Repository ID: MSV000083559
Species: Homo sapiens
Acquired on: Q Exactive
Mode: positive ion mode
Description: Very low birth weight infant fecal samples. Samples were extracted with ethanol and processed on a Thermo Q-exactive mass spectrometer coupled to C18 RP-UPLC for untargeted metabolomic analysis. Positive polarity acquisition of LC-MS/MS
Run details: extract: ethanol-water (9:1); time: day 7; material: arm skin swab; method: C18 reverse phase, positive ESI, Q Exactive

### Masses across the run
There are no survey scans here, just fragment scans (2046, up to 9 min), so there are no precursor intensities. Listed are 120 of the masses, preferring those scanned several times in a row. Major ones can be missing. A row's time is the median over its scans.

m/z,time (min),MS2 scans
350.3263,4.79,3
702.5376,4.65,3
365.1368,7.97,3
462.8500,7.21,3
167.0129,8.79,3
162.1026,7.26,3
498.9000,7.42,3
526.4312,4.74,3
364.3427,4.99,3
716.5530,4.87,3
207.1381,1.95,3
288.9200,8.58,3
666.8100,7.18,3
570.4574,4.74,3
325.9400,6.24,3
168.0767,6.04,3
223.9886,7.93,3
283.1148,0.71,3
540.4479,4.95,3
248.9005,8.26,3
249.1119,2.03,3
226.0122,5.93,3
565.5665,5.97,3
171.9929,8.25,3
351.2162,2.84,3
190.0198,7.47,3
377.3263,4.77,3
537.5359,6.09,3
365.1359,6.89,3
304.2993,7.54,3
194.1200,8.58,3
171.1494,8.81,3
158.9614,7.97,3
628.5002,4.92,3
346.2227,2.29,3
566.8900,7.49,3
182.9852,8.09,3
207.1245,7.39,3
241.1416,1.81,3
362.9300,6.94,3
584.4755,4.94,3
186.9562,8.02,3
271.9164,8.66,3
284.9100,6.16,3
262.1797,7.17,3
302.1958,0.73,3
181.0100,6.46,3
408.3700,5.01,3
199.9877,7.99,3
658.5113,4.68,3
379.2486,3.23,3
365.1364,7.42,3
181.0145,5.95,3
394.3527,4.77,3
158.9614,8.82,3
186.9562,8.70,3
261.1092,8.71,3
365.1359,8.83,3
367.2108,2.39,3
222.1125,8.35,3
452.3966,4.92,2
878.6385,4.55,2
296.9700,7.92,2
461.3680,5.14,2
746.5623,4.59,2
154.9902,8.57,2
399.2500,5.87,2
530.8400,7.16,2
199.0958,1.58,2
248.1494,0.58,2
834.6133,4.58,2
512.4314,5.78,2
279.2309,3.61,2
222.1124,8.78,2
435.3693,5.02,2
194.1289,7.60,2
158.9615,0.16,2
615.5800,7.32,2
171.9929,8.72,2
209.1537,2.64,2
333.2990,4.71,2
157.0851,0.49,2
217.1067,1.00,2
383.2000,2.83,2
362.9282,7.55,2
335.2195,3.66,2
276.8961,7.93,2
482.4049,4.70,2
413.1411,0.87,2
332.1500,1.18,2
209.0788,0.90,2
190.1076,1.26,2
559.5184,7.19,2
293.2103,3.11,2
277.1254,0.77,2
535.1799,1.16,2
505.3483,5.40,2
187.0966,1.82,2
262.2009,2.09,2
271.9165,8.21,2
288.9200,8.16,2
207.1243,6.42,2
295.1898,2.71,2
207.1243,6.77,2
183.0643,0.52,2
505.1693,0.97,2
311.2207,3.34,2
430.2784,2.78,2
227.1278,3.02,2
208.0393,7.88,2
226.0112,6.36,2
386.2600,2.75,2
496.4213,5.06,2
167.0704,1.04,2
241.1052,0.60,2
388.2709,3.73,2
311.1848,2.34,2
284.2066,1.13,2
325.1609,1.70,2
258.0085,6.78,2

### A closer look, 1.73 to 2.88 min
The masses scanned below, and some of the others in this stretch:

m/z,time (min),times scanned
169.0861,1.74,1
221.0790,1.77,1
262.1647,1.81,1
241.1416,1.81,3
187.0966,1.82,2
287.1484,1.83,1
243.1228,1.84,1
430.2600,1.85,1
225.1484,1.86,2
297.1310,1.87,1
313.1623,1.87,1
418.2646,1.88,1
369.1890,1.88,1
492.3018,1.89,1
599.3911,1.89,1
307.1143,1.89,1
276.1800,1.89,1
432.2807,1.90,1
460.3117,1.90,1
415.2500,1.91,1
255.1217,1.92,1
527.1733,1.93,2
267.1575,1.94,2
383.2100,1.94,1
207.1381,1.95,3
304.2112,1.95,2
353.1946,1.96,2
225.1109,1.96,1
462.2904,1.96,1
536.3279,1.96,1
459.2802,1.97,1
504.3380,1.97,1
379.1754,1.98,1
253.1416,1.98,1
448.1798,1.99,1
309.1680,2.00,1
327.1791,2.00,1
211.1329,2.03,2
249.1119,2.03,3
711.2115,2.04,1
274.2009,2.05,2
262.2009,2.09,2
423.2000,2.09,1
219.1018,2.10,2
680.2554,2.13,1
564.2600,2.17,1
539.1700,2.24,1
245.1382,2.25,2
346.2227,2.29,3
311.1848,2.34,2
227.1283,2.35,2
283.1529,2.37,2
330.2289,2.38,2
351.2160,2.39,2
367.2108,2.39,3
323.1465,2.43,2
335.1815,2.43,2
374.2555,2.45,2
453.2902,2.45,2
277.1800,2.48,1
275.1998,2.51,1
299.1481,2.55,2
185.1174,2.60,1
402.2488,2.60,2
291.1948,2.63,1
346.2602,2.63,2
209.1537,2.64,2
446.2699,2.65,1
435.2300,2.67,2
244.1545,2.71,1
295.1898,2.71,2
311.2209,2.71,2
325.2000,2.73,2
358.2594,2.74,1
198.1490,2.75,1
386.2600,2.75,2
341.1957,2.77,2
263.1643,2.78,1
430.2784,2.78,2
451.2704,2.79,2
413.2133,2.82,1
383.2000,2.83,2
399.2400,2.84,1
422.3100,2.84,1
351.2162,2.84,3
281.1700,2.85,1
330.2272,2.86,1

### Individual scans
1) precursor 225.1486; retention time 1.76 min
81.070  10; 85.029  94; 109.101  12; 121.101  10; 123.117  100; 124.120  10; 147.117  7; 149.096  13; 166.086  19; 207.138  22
Composition C13H21O3+; not identified further.
Fragment ions: 81.070 C6H9+ (C7H12O3 lost); 85.029 C4H5O2+ (C9H16O lost); 109.101 C8H13+ (C5H8O3 lost); 121.101 C9H13+ (C4H8O3 lost); 123.117 C9H15+ (C4H6O3 lost); 147.117 C11H15+ (C2H6O3 lost); 149.096 C10H13O+ (C3H8O2 lost); 207.138 C13H19O2+ (H2O lost)

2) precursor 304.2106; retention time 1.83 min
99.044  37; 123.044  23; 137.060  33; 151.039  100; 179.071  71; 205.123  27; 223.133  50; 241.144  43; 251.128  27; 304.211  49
No confident match or formula.

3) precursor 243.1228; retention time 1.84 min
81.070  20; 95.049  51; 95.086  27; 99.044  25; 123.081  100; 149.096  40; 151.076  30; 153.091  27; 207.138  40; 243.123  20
C12H19O5+; most likely C12H18O5 as [M+H]+. No structure assigned.
Fragment ions: 81.070 C6H9+ (C6H10O5 lost); 95.049 C6H7O+ (C6H12O4 lost); 95.086 C7H11+ (C5H8O5 lost); 99.044 C5H7O2+ (C7H12O3 lost); 149.096 C10H13O+ (C2H6O4 lost); 151.076 C9H11O2+ (C3H8O3 lost); 153.091 C9H13O2+ (C3H6O3 lost); 243.123 C12H19O5+ (precursor)

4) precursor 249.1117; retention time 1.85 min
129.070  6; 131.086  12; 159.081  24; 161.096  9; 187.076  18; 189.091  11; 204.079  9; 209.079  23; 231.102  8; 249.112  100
C14H17O4+; most likely C14H16O4 as [M+H]+. No structure assigned.
Fragment ions: 129.070 C10H9+ (C4H8O4 lost); 131.086 C10H11+ (C4H6O4 lost); 159.081 C11H11O+ (C3H6O3 lost); 161.096 C11H13O+ (C3H4O3 lost); 187.076 C12H11O2+ (C2H6O2 lost); 189.091 C12H13O2+ (C2H4O2 lost); 204.079 C12H12O3+•; 231.102 C14H15O3+ (H2O lost); 249.112 C14H17O4+ (precursor)

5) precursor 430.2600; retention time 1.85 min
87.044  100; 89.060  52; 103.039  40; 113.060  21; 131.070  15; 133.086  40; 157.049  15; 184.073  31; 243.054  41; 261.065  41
By mass alone: 113.060 C6H9O2+, 103.039 C4H7O3+, 89.060 C4H9O2+, 87.044 C4H7O2+. Candidate ion formulas, none certain: C25H36NO5+ 0.48.

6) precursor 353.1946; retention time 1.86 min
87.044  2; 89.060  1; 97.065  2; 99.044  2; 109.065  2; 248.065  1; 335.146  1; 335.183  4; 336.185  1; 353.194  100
Tentative composition C17H30NaO6+. A better scan would help confirm this.
Fragment ions: 87.044 C4H7O2+; 89.060 C4H9O2+; 97.065 C6H9O+; 99.044 C5H7O2+; 109.065 C7H9O+; 335.183 C17H28NaO5+ (H2O lost); 353.194 C17H30NaO6+ (precursor)

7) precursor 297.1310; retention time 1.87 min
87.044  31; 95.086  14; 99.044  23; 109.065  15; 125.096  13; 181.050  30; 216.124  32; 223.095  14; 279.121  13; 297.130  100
C13H22NaO6+; most likely C13H22O6 as [M+Na]+. No structure assigned. A better scan would help confirm this.
Fragment ions: 87.044 C4H7O2+; 95.086 C7H11+; 99.044 C5H7O2+ (C8H15NaO4 lost); 109.065 C7H9O+ (C6H13NaO5 lost); 223.095 C10H16NaO4+ (C3H6O2 lost); 279.121 C13H20NaO5+ (H2O lost); 297.130 C13H22NaO6+ (precursor)

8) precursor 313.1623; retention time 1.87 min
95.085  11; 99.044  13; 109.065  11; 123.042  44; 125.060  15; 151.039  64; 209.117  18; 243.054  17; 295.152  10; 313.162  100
C14H26NaO6+; most likely C14H26O6 as [M+Na]+. No structure assigned.
Fragment ions: 95.085 C7H11+; 99.044 C5H7O2+; 109.065 C7H9O+; 123.042 C5H8NaO2+ (C9H18O4 lost); 125.060 C7H9O2+; 151.039 C8H7O3+; 209.117 C12H17O3+; 295.152 C14H24NaO5+ (H2O lost); 313.162 C14H26NaO6+ (precursor)

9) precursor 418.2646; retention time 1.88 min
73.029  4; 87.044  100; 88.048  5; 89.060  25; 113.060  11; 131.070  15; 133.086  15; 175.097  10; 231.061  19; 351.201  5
[M+NH4]+ of C17H36O10; a weak lead is COC(O)COCCOCCOCCOCCOCCOCCOCCO or something close to it.
Chance of each structure for C17H36O10 [M+NH4]+: COC(O)COCCOCCOCCOCCOCCOCCOCCO: 0.17; none of these: 0.83
Fragment ions: 73.029 C3H5O2+; 87.044 C4H7O2+; 89.060 C4H9O2+; 113.060 C6H9O2+; 131.070 C6H11O3+; 133.086 C6H13O3+; 175.097 C8H15O4+; 351.201 C16H31O8+

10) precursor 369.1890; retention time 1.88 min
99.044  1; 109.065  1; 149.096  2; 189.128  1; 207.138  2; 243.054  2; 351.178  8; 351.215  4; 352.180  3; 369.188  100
Tentative composition C17H30NaO7+.
Fragment ions: 99.044 C5H7O2+; 109.065 C7H9O+; 149.096 C10H13O+; 189.128 C13H17O+; 207.138 C13H19O2+; 351.178 C17H28NaO6+ (H2O lost); 369.188 C17H30NaO7+ (precursor)

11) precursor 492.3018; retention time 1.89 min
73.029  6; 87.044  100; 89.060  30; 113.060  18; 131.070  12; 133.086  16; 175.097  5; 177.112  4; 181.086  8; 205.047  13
[M+NH4]+ of C20H42O12; a weak lead is OCCOCCOCCOCCOCCOOCCOCCOCCOCCOCCO or something close to it. Class: Organooxygen compounds.
Chance of each structure for C20H42O12 [M+NH4]+: OCCOCCOCCOCCOCCOOCCOCCOCCOCCOCCO: 0.20; none of these: 0.80
Fragment ions: 73.029 C3H5O2+; 87.044 C4H7O2+; 89.060 C4H9O2+; 113.060 C6H9O2+; 131.070 C6H11O3+; 133.086 C6H13O3+; 175.097 C8H15O4+; 177.112 C8H17O4+; 181.086 C10H13O3+

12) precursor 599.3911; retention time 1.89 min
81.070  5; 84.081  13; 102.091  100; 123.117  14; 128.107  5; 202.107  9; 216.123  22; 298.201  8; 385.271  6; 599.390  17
By mass alone: 123.117 C9H15+, 102.091 C5H12NO+, 84.081 C5H10N+. Candidate ion formulas, none certain: C31H55N2O9+ 0.28.

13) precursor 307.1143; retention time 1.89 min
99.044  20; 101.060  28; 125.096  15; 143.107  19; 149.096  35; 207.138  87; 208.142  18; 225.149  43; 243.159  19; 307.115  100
By mass alone: 149.096 C10H13O+, 143.107 C8H15O2+, 101.060 C5H9O2+, 99.044 C5H7O2+.

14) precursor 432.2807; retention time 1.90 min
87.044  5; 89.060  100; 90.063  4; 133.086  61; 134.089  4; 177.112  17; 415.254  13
[M+NH4]+ of C18H38O10, probably Nonaethylene glycol, OCCOCCOCCOCCOCCOCCOCCOCCOCCO. Class: Organooxygen compounds.
Chance of each structure for C18H38O10 [M+NH4]+: Nonaethylene glycol, OCCOCCOCCOCCOCCOCCOCCOCCOCCO: 0.88; none of these: 0.12
Fragment ions: 87.044 C4H7O2+; 89.060 C4H9O2+ (*CCOCCO); 133.086 C6H13O3+ (*CCOCCOCCO); 177.112 C8H17O4+ (*CCOCCOCCOCCO); 415.254 C18H39O10+ (NH3 lost)

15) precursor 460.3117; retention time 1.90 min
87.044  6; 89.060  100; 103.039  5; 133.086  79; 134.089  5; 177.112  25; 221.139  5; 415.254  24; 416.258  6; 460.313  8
Tentatively PEG-10EO, CCOCCOCCOCCOCCOCCOCCOCCOCCOCCO (C20H42O10, [M+NH4]+). Class: Organooxygen compounds.
Chance of each structure for C20H42O10 [M+NH4]+: PEG-10EO, CCOCCOCCOCCOCCOCCOCCOCCOCCOCCO: 0.55; none of these: 0.45
Fragment ions: 87.044 C4H7O2+; 89.060 C4H9O2+; 103.039 C4H7O3+; 133.086 C6H13O3+; 177.112 C8H17O4+; 221.139 C10H21O5+; 415.254 C18H39O10+ (C2H7N lost); 460.313 C20H46NO10+ (precursor)

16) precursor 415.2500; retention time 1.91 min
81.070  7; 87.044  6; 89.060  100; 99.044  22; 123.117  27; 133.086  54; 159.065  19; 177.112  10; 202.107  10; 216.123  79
By mass alone: 133.086 C6H13O3+, 123.117 C9H15+, 99.044 C5H7O2+, 89.060 C4H9O2+, 87.044 C4H7O2+, 81.070 C6H9+.

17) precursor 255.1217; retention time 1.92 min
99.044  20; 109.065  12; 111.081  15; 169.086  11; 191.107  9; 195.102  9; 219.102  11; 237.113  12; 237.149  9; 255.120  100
Neutral losses: C2H4O2 to 195.102, CH2O2 + H2O to 191.107, C6H10O4 to 109.065. Candidate ion formulas, none certain: C13H19O5+ 0.89. Top candidate: [M+H]+ of C13H18O5. Under C13H19O5+: peaks explained: 237.113 C13H17O4+, 219.102 C13H15O3+, 195.102 C11H15O3+, 191.107 C12H15O2+, 169.086 C9H13O3+, 111.081 C7H11O+, 109.065 C7H9O+, 99.044 C5H7O2+.

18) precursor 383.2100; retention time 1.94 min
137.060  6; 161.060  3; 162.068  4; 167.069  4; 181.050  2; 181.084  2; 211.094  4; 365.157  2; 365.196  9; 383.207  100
Unassigned.

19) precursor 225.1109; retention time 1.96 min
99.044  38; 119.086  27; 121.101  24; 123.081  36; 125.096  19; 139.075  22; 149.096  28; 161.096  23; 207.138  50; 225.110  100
By mass alone: 149.096 C10H13O+, 121.101 C9H13+, 119.086 C9H11+, 99.044 C5H7O2+.

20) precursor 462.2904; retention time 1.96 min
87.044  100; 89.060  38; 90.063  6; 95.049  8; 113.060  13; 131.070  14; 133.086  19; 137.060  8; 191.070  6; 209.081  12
C19H44NO11+; most likely C19H40O11 as [M+NH4]+. No structure assigned. Class: Organooxygen compounds.
Chance of each structure for C19H40O11 [M+NH4]+: COC(O)COCCOCCOCCOCCOCCOCCOCCOCCO: 0.18; OCCOCCOCCOCCOCCOCCOCCOCCOCCOCO: 0.05; none of these: 0.77
Fragment ions: 87.044 C4H7O2+; 89.060 C4H9O2+; 95.049 C6H7O+; 113.060 C6H9O2+; 131.070 C6H11O3+; 133.086 C6H13O3+; 137.060 C8H9O2+; 191.070 C11H11O3+; 209.081 C11H13O4+

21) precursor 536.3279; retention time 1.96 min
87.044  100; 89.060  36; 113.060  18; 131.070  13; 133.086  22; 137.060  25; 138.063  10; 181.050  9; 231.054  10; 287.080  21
C22H50NO13+; most likely C22H46O13 as [M+NH4]+. No structure assigned.
Fragment ions: 87.044 C4H7O2+; 89.060 C4H9O2+; 113.060 C6H9O2+; 131.070 C6H11O3+; 133.086 C6H13O3+; 137.060 C8H9O2+; 181.050 C9H9O4+

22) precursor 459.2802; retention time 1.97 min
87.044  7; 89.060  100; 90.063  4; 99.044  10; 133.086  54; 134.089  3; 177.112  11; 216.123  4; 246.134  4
[M+H]+ of C20H42O11, probably decaethylene glycol, OCCOCCOCCOCCOCCOCCOCCOCCOCCOCCO. Class: Organooxygen compounds.
Chance of each structure for C20H42O11 [M+H]+: decaethylene glycol, OCCOCCOCCOCCOCCOCCOCCOCCOCCOCCO: 0.77; none of these: 0.23
Fragment ions: 87.044 C4H7O2+; 89.060 C4H9O2+ (*CCOCCO); 99.044 C5H7O2+; 133.086 C6H13O3+ (*CCOCCOCCO); 177.112 C8H17O4+ (*CCOCCOCCOCCO)

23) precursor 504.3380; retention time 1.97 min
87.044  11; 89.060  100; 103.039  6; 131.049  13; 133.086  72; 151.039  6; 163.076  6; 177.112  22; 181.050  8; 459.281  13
Tentatively CCOCCOCCOCCOCCOCCOCCOCCOCCOCCOCCO (C22H46O11, [M+NH4]+). Class: Organooxygen compounds.
Chance of each structure for C22H46O11 [M+NH4]+: CCOCCOCCOCCOCCOCCOCCOCCOCCOCCOCCO: 0.62; OCCOCCOCCOCCOCCCCOCCOCCOCCOCCOCCO: 0.03; none of these: 0.35
Fragment ions: 87.044 C4H7O2+; 89.060 C4H9O2+; 103.039 C4H7O3+; 131.049 C9H7O+; 133.086 C6H13O3+; 151.039 C8H7O3+; 163.076 C10H11O2+; 177.112 C8H17O4+; 181.050 C9H9O4+; 459.281 C20H43O11+ (C2H7N lost)

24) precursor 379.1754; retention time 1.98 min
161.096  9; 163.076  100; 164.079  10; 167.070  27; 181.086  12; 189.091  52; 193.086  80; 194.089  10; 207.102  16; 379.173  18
Tentative composition C20H27O7+. This ion alone may not settle the call.
Fragment ions: 161.096 C11H13O+; 163.076 C10H11O2+; 167.070 C9H11O3+; 181.086 C10H13O3+ (C10H14O4 lost); 189.091 C12H13O2+ (C8H14O5 lost); 193.086 C11H13O3+ (C9H14O4 lost); 207.102 C12H15O3+ (C8H12O4 lost); 379.173 C20H27O7+ (precursor)

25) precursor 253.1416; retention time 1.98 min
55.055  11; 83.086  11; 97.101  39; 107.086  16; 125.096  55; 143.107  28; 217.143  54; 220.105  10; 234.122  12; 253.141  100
Tentative composition C12H22NaO4+. This spectrum alone may not be enough to confirm it.
Fragment ions: 55.055 C4H7+ (C8H15NaO4 lost); 83.086 C6H11+ (C6H11NaO4 lost); 97.101 C7H13+ (C5H9NaO4 lost); 107.086 C8H11+; 143.107 C8H15O2+ (C4H7NaO2 lost); 217.143 C11H21O4+ (CHNa lost); 253.141 C12H22NaO4+ (precursor)

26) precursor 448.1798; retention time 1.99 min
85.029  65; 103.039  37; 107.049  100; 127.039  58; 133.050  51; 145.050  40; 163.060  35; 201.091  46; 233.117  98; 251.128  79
Tentative composition C19H30NO11+.
Fragment ions: 85.029 C4H5O2+; 103.039 C4H7O3+; 107.049 C7H7O+; 127.039 C6H7O3+; 133.050 C5H9O4+; 145.050 C6H9O4+; 163.060 C6H11O5+; 201.091 C13H13O2+; 233.117 C14H17O3+; 251.128 C14H19O4+ (C5H11NO7 lost)

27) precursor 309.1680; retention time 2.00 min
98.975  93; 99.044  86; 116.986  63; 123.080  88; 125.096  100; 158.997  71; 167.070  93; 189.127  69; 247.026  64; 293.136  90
Tentative composition C17H25O5+. A better scan would help confirm this.
Fragment ions: 99.044 C5H7O2+; 167.070 C9H11O3+ (C8H14O2 lost); 189.127 C13H17O+ (C4H8O4 lost)

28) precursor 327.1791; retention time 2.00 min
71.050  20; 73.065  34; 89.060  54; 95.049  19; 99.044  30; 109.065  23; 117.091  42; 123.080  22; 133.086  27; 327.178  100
Tentative composition C15H28NaO6+. This ion alone may not settle the call.
Fragment ions: 71.050 C4H7O+; 73.065 C4H9O+; 89.060 C4H9O2+; 95.049 C6H7O+; 99.044 C5H7O2+; 109.065 C7H9O+; 117.091 C6H13O2+; 133.086 C6H13O3+ (C9H15NaO3 lost); 327.178 C15H28NaO6+ (precursor)

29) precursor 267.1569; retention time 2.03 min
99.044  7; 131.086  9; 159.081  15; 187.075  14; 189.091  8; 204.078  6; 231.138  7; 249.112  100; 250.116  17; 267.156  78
Tentative composition C13H24NaO4+. A better scan would help confirm this.

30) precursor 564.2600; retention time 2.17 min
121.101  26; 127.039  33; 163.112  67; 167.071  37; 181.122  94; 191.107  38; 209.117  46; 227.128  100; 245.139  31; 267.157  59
By mass alone: 127.039 C6H7O3+, 121.101 C9H13+.

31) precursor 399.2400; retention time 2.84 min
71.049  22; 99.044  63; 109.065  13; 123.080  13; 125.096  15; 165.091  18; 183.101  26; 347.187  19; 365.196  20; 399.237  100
Tentative composition C21H35O7+. A better scan would help confirm this.
Fragment ions: 71.049 C4H7O+; 99.044 C5H7O2+; 109.065 C7H9O+; 165.091 C10H13O2+; 183.101 C10H15O3+; 347.187 C20H27O5+; 365.196 C20H29O6+; 399.237 C21H35O7+ (precursor)

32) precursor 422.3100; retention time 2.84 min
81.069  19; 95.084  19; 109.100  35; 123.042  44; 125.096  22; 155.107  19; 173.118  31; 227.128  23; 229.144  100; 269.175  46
Probably MG 18:1;O3, C21H40O7, as [M+NH4]+.
Fragment ions: 155.107 C9H15O2+; 173.118 C9H17O3+; 227.128 C12H19O4+; 229.144 C12H21O4+

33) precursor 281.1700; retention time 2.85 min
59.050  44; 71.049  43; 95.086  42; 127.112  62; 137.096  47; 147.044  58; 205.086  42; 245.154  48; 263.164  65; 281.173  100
Tentative composition C11H25N2O6+. This ion alone may not settle the call.
Fragment ions: 59.050 C3H7O+; 71.049 C4H7O+; 95.086 C7H11+; 127.112 C8H15O+ (C3H10N2O5 lost); 137.096 C9H13O+; 147.044 C9H7O2+; 281.173 C11H25N2O6+ (precursor)

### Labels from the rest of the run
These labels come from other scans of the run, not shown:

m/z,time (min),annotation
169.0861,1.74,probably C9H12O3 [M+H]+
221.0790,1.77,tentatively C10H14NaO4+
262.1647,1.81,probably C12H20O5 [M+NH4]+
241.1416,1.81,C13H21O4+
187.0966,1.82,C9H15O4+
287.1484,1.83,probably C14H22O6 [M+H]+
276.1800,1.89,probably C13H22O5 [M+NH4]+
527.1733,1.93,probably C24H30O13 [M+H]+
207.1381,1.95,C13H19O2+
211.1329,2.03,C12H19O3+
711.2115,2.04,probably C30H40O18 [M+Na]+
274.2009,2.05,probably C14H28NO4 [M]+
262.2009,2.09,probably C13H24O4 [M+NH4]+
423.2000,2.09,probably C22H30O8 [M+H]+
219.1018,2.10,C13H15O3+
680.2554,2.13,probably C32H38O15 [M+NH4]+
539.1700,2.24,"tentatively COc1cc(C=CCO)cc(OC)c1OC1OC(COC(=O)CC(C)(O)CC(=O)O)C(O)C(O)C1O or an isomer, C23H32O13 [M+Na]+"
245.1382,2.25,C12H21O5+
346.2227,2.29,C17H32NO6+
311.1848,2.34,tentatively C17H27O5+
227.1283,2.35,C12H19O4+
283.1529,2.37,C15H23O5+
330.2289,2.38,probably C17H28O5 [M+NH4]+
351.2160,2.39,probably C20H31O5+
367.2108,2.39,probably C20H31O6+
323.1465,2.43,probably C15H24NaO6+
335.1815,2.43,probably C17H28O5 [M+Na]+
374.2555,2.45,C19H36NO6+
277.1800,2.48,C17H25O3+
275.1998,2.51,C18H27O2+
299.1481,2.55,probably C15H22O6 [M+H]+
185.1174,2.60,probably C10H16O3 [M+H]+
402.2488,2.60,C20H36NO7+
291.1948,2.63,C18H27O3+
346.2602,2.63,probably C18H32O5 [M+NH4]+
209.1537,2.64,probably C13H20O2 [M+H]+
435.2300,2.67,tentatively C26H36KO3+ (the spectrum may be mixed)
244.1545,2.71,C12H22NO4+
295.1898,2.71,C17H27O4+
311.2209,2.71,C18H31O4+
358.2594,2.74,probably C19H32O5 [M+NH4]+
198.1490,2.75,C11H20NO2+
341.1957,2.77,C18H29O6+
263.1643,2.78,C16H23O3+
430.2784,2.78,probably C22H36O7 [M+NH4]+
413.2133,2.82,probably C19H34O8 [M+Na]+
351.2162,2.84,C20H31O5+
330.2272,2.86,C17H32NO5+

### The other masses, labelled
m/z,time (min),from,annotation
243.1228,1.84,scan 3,probably C12H18O5 [M+H]+
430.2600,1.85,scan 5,unlabelled
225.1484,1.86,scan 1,C13H21O3+
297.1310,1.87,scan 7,probably C13H22O6 [M+Na]+
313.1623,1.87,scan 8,probably C14H26O6 [M+Na]+
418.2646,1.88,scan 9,"tentatively COC(O)COCCOCCOCCOCCOCCOCCOCCO or an isomer, C17H36O10 [M+NH4]+, usually a lab contaminant"
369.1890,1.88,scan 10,tentatively C17H30NaO7+
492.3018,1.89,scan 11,"tentatively OCCOCCOCCOCCOCCOOCCOCCOCCOCCOCCO or an isomer, C20H42O12 [M+NH4]+, usually a lab contaminant"
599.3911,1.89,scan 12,unlabelled
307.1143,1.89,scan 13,unlabelled
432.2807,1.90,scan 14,"likely Nonaethylene glycol, C18H38O10 [M+NH4]+, usually a lab contaminant"
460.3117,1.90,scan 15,"tentatively PEG-10EO, C20H42O10 [M+NH4]+, usually a lab contaminant"
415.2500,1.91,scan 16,unlabelled
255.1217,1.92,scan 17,unlabelled
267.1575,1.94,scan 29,tentatively C13H24NaO4+
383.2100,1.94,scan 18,unlabelled
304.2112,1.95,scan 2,unlabelled
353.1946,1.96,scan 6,tentatively C17H30NaO6+
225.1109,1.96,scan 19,unlabelled
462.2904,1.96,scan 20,probably C19H40O11 [M+NH4]+
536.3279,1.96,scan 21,"probably C22H46O13 [M+NH4]+, in a PEG-type series, so probably a contaminant"
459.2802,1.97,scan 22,"likely decaethylene glycol, C20H42O11 [M+H]+, usually a lab contaminant"
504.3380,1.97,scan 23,"tentatively CCOCCOCCOCCOCCOCCOCCOCCOCCOCCOCCO, C22H46O11 [M+NH4]+, usually a lab contaminant"
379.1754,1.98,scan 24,tentatively C20H27O7+
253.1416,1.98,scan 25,tentatively C12H22NaO4+
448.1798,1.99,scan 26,tentatively C19H30NO11+
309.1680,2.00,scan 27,tentatively C17H25O5+
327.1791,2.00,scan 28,tentatively C15H28NaO6+
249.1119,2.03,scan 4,probably C14H16O4 [M+H]+
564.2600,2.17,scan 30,unlabelled
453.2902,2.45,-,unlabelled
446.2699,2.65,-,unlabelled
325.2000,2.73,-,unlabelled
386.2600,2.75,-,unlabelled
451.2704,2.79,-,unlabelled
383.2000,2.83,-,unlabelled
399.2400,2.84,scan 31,tentatively C21H35O7+
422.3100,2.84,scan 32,"likely MG 18:1;O3, C21H40O7 [M+NH4]+"
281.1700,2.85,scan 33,tentatively C11H25N2O6+